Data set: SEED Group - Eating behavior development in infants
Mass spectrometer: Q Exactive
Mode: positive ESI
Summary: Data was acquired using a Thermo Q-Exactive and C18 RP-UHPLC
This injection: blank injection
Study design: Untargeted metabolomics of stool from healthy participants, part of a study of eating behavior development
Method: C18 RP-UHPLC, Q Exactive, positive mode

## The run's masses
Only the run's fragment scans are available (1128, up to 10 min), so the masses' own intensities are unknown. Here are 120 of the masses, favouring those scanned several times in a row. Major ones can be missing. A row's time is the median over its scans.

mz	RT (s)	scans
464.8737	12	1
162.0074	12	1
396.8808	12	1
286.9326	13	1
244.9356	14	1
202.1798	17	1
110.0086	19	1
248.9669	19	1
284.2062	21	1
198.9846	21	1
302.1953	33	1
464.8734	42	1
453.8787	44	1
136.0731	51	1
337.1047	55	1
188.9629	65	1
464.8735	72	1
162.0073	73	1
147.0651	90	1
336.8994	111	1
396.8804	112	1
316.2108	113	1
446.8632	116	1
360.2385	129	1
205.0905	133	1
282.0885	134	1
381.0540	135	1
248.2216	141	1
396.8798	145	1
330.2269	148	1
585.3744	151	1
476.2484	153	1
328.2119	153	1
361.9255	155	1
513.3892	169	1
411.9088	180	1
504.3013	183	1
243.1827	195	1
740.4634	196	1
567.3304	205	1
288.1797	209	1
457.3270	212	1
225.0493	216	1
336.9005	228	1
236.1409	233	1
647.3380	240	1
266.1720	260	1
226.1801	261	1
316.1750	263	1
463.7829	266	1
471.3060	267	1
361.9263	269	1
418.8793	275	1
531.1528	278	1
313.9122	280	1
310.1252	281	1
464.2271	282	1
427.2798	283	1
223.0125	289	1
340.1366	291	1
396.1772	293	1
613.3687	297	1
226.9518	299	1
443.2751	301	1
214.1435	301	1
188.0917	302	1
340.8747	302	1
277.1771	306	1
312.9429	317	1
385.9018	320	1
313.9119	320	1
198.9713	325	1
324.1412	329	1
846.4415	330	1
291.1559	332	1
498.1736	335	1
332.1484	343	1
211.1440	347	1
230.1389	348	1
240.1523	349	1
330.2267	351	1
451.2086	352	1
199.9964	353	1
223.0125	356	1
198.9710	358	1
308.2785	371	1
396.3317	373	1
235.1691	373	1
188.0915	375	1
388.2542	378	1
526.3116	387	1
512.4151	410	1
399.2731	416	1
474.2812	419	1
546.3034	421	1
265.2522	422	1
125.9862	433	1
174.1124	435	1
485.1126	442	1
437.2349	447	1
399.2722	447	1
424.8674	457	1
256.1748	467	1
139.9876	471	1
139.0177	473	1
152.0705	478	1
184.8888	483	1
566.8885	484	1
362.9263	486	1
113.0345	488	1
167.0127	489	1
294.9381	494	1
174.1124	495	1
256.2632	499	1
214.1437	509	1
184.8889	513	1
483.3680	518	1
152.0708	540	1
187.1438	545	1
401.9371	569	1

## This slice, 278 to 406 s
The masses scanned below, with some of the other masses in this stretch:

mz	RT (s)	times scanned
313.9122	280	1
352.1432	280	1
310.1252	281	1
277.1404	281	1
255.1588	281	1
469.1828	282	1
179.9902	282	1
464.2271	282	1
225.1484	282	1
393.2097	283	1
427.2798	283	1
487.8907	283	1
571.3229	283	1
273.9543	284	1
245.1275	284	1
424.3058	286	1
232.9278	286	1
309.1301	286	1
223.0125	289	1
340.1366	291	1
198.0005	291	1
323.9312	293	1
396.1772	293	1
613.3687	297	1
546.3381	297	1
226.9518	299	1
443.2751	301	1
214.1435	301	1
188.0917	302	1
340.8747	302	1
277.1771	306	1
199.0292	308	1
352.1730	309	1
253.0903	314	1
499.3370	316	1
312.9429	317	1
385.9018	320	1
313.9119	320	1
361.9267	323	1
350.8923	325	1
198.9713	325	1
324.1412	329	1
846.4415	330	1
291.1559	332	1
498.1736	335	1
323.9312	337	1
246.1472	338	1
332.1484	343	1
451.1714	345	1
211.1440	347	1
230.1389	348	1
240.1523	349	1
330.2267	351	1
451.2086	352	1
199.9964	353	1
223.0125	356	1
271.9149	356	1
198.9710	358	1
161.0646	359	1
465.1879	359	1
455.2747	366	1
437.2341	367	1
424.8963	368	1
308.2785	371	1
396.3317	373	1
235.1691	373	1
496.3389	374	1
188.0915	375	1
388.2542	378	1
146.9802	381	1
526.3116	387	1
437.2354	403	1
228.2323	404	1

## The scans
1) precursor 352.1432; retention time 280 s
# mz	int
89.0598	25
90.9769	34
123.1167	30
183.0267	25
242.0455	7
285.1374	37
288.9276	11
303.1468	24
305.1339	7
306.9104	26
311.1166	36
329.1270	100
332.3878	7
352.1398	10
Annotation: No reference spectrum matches. No confident formula. By mass alone: 123.1167 C9H15+, 89.0598 C4H9O2+.

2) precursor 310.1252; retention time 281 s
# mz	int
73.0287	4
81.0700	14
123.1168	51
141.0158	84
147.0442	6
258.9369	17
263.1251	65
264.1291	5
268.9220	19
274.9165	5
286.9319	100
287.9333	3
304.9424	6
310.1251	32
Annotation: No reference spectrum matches. No confident formula. By mass alone: 123.1168 C9H15+, 81.0700 C6H9+.

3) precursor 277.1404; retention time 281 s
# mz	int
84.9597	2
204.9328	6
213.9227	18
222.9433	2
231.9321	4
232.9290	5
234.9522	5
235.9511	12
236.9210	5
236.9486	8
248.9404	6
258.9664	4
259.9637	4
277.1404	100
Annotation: Likely inorganic or metal-containing ion.

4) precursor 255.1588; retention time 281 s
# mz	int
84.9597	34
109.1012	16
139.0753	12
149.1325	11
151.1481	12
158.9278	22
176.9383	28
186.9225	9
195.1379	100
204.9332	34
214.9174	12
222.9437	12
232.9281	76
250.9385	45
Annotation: Composition C14H23O4+; not identified further. This scan alone may not settle the call. Some main peaks are unassigned, so the spectrum may be mixed.

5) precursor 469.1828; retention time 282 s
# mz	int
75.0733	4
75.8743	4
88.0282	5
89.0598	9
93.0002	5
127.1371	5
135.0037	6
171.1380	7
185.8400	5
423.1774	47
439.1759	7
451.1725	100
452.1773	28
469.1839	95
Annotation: Ion formula probably C24H30NaO8+. This scan alone may not settle the call.
Fragment ions: 89.0598 = C4H9O2+; 171.1380 = C10H19O2+; 423.1774 = C23H28NaO6+ loss of CH2O2; 451.1725 = C24H28NaO7+ loss of H2O; 469.1839 = precursor

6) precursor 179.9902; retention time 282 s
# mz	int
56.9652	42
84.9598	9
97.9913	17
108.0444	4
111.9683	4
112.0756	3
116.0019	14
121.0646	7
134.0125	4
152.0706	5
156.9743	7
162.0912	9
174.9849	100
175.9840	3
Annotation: Reads as calcium adduct ion (CaC5H6N3S+).

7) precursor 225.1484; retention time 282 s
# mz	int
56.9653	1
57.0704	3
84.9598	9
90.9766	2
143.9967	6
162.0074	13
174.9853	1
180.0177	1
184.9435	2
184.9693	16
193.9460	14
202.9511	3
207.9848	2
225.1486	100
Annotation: Ion formula probably C13H21O3+. This scan alone may not settle the call.

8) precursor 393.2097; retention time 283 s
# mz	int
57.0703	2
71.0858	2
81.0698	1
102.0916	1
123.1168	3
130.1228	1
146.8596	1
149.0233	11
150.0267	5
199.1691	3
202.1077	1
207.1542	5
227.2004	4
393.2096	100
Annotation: Ion C21H30NO6+, likely [M+H]+ of C21H29NO6; structure open. Likely class: Carboxylic acids and derivatives. What was isolated is the M+1 isotope of that ion.

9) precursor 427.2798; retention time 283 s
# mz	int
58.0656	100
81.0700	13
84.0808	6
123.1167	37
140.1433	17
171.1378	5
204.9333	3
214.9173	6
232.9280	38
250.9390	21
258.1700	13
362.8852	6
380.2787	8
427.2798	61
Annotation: Ion C22H39N2O6+, likely [M+H]+ of C22H38N2O6; structure open. This scan alone may not settle the call.
Fragment ions: 58.0656 = C3H8N+; 81.0700 = C6H9+; 84.0808 = C5H10N+; 123.1167 = C9H15+; 140.1433 = C9H18N+; 171.1378 = C10H19O2+; 258.1700 = C13H24NO4+; 427.2798 = precursor

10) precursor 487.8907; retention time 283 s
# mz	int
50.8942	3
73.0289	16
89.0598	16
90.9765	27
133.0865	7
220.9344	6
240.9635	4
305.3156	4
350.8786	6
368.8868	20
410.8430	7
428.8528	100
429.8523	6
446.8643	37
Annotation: Likely inorganic or metal-containing ion.

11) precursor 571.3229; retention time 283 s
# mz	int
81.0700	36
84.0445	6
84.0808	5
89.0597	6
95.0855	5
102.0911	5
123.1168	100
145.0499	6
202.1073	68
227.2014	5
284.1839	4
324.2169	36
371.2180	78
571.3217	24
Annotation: Ion formula probably C31H48NaO8+. This ion alone may not settle the call.
Fragment ions: 81.0700 = C6H9+; 95.0855 = C7H11+; 123.1168 = C9H15+; 145.0499 = C6H9O4+; 227.2014 = C14H27O2+; 371.2180 = C21H32NaO4+; 571.3217 = precursor

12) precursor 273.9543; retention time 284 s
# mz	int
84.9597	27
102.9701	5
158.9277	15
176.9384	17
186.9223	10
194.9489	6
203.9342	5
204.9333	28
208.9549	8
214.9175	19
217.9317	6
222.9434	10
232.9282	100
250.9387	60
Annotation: Likely inorganic or metal-containing ion.

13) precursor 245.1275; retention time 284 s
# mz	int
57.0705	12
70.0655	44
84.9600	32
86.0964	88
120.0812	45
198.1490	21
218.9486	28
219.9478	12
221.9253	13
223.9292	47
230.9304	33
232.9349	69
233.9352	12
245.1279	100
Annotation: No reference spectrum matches. No confident formula. By mass alone: 120.0812 C8H10N+, 86.0964 C5H12N+, 70.0655 C4H8N+, 57.0705 C4H9+.

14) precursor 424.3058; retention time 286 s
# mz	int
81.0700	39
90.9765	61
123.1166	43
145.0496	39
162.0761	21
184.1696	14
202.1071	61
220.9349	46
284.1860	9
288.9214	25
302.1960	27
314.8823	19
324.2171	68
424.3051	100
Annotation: Composition C24H42NO5+; not identified further. Likely class: Steroids and steroid derivatives. This scan alone may not settle the call.
Fragment ions: 81.0700 = C6H9+; 123.1166 = C9H15+; 145.0496 = C6H9O4+; 162.0761 = C6H12NO4+; 184.1696 = C11H22NO+; 202.1071 = C9H16NO4+; 284.1860 = C15H26NO4+; 302.1960 = C15H28NO5+; 324.2171 = C18H30NO4+; 424.3051 = precursor

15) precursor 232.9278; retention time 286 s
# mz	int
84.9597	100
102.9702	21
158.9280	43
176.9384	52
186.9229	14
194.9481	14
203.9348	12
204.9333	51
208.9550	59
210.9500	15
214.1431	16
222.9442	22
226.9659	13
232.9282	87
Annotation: Likely inorganic or metal-containing ion.

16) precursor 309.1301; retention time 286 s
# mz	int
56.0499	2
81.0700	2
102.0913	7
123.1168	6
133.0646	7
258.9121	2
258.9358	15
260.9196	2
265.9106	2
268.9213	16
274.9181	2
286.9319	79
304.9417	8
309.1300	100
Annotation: Ion formula probably C14H22NaO6+. This scan alone may not settle the call. Some main peaks are unassigned, so the spectrum may be mixed.

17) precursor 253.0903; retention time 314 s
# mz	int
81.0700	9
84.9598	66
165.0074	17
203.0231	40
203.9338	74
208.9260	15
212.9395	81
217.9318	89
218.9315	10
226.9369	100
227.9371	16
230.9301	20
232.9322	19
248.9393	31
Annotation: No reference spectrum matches. No confident formula. By mass alone: 81.0700 C6H9+.

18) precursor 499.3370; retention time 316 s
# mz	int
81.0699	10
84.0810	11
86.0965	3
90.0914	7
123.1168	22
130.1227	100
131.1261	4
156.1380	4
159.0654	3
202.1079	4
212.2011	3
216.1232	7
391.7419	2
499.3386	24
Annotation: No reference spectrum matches. Ranked ion formulas (unconfirmed): C26H47N2O7+ 0.47. By mass alone: 130.1227 C7H16NO+, 123.1168 C9H15+, 90.0914 C4H12NO+, 84.0810 C5H10N+, 81.0699 C6H9+.

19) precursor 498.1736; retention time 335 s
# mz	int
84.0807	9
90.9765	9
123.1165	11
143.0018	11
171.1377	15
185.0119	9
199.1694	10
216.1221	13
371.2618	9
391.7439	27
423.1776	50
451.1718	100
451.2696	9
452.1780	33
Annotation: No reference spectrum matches. No confident formula. By mass alone: 123.1165 C9H15+, 84.0807 C5H10N+.

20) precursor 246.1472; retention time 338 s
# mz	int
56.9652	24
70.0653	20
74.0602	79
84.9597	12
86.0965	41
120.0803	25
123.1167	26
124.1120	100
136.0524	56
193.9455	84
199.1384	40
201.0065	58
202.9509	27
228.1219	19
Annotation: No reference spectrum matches. No confident formula. By mass alone: 124.1120 C8H14N+, 123.1167 C9H15+, 120.0803 C8H10N+, 86.0965 C5H12N+, 74.0602 C3H8NO+, 70.0653 C4H8N+.

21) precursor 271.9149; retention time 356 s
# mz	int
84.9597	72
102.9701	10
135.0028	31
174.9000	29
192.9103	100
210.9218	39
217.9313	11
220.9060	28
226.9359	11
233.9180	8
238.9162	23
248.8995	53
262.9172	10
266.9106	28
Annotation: Likely inorganic or metal-containing ion.

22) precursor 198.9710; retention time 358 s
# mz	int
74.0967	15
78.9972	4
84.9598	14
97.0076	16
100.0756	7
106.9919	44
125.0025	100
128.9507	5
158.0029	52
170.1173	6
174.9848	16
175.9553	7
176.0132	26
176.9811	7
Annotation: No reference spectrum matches. No confident formula.

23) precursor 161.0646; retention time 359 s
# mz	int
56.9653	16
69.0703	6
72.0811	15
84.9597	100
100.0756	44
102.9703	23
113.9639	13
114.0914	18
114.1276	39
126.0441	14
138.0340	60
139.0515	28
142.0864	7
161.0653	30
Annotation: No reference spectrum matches. No confident formula. By mass alone: 69.0703 C5H9+.

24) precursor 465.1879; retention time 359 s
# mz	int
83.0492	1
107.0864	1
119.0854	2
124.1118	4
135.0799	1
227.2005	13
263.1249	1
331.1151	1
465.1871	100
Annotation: Ion formula probably C25H30NaO7+.

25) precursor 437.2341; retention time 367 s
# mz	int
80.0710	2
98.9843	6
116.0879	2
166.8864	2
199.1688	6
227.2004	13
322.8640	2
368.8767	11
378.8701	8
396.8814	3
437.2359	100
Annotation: Ion formula probably C18H38NaO10+. This ion alone may not settle the call.

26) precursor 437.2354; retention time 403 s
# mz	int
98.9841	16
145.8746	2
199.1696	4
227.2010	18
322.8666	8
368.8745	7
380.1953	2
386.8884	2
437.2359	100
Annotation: [M+Na]+ of C18H38O10, probably Nonaethylene glycol, OCCOCCOCCOCCOCCOCCOCCOCCOCCO. Likely class: Organooxygen compounds. This ion alone may not settle the call.
Fragment ions: 199.1696 = C12H23O2+; 227.2010 = C14H27O2+; 437.2359 = precursor

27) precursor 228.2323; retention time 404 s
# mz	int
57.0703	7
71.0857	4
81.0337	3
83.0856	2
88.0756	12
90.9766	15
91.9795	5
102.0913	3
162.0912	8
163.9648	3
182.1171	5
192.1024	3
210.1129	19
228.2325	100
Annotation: Composition C14H30NO+; not identified further. This scan alone may not settle the call.

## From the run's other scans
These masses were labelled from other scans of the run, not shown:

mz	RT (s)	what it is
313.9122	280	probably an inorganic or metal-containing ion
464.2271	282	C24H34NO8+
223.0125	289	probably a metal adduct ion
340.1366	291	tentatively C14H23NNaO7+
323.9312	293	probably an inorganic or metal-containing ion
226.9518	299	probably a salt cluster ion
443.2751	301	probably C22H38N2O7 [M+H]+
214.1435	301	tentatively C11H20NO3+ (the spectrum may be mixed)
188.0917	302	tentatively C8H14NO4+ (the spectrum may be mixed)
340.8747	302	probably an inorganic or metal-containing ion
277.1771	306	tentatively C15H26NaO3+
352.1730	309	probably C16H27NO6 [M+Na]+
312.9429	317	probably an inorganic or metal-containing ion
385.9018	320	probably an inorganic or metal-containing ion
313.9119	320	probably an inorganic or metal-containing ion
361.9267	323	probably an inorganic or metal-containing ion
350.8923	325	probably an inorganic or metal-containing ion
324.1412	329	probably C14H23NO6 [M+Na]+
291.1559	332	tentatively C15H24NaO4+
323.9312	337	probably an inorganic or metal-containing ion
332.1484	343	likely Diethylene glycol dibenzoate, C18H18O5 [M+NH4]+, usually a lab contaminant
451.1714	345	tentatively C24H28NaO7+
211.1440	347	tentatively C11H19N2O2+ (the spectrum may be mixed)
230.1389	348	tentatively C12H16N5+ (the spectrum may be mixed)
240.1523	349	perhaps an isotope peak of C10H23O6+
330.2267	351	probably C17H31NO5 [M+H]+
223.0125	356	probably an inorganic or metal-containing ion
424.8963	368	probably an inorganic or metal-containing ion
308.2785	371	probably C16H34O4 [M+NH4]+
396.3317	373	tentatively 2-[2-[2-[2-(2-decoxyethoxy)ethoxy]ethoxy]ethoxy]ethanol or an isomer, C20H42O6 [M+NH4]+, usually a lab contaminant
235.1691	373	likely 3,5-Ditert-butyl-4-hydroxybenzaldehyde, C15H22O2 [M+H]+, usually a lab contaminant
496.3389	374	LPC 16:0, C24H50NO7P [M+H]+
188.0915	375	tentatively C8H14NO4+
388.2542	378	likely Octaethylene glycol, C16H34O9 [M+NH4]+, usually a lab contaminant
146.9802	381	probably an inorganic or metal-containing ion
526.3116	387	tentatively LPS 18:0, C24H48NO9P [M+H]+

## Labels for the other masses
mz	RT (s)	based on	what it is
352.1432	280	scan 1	unknown
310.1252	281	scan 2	unknown
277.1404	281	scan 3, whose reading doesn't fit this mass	unknown
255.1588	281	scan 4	probably C14H23O4+ (the spectrum may be mixed)
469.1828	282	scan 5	tentatively C24H30NaO8+
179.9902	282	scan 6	probably a calcium adduct ion
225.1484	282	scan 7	tentatively C13H21O3+
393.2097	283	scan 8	perhaps an isotope peak of C21H30NO6+
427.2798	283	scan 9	probably C22H38N2O6 [M+H]+
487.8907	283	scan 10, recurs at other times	probably an inorganic or metal-containing ion (perhaps background, or a peak's tail)
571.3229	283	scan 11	tentatively C31H48NaO8+
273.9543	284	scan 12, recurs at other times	probably an inorganic or metal-containing ion (perhaps background, or a peak's tail)
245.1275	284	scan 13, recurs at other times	unknown (perhaps background, or a peak's tail)
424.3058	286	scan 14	probably C24H42NO5+
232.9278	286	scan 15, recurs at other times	probably an inorganic or metal-containing ion (perhaps background, or a peak's tail)
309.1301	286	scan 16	tentatively C14H22NaO6+ (the spectrum may be mixed)
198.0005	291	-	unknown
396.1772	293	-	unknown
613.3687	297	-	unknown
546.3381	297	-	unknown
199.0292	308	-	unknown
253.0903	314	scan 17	unknown
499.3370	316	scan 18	unknown
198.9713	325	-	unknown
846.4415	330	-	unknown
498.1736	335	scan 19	unknown
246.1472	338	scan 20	unknown
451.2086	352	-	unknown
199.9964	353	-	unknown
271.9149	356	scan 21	probably an inorganic or metal-containing ion
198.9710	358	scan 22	unknown
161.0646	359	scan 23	unknown
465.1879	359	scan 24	tentatively C25H30NaO7+
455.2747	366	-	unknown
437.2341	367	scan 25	tentatively C18H38NaO10+
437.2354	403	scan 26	likely Nonaethylene glycol, C18H38O10 [M+Na]+, usually a lab contaminant
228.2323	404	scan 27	probably C14H30NO+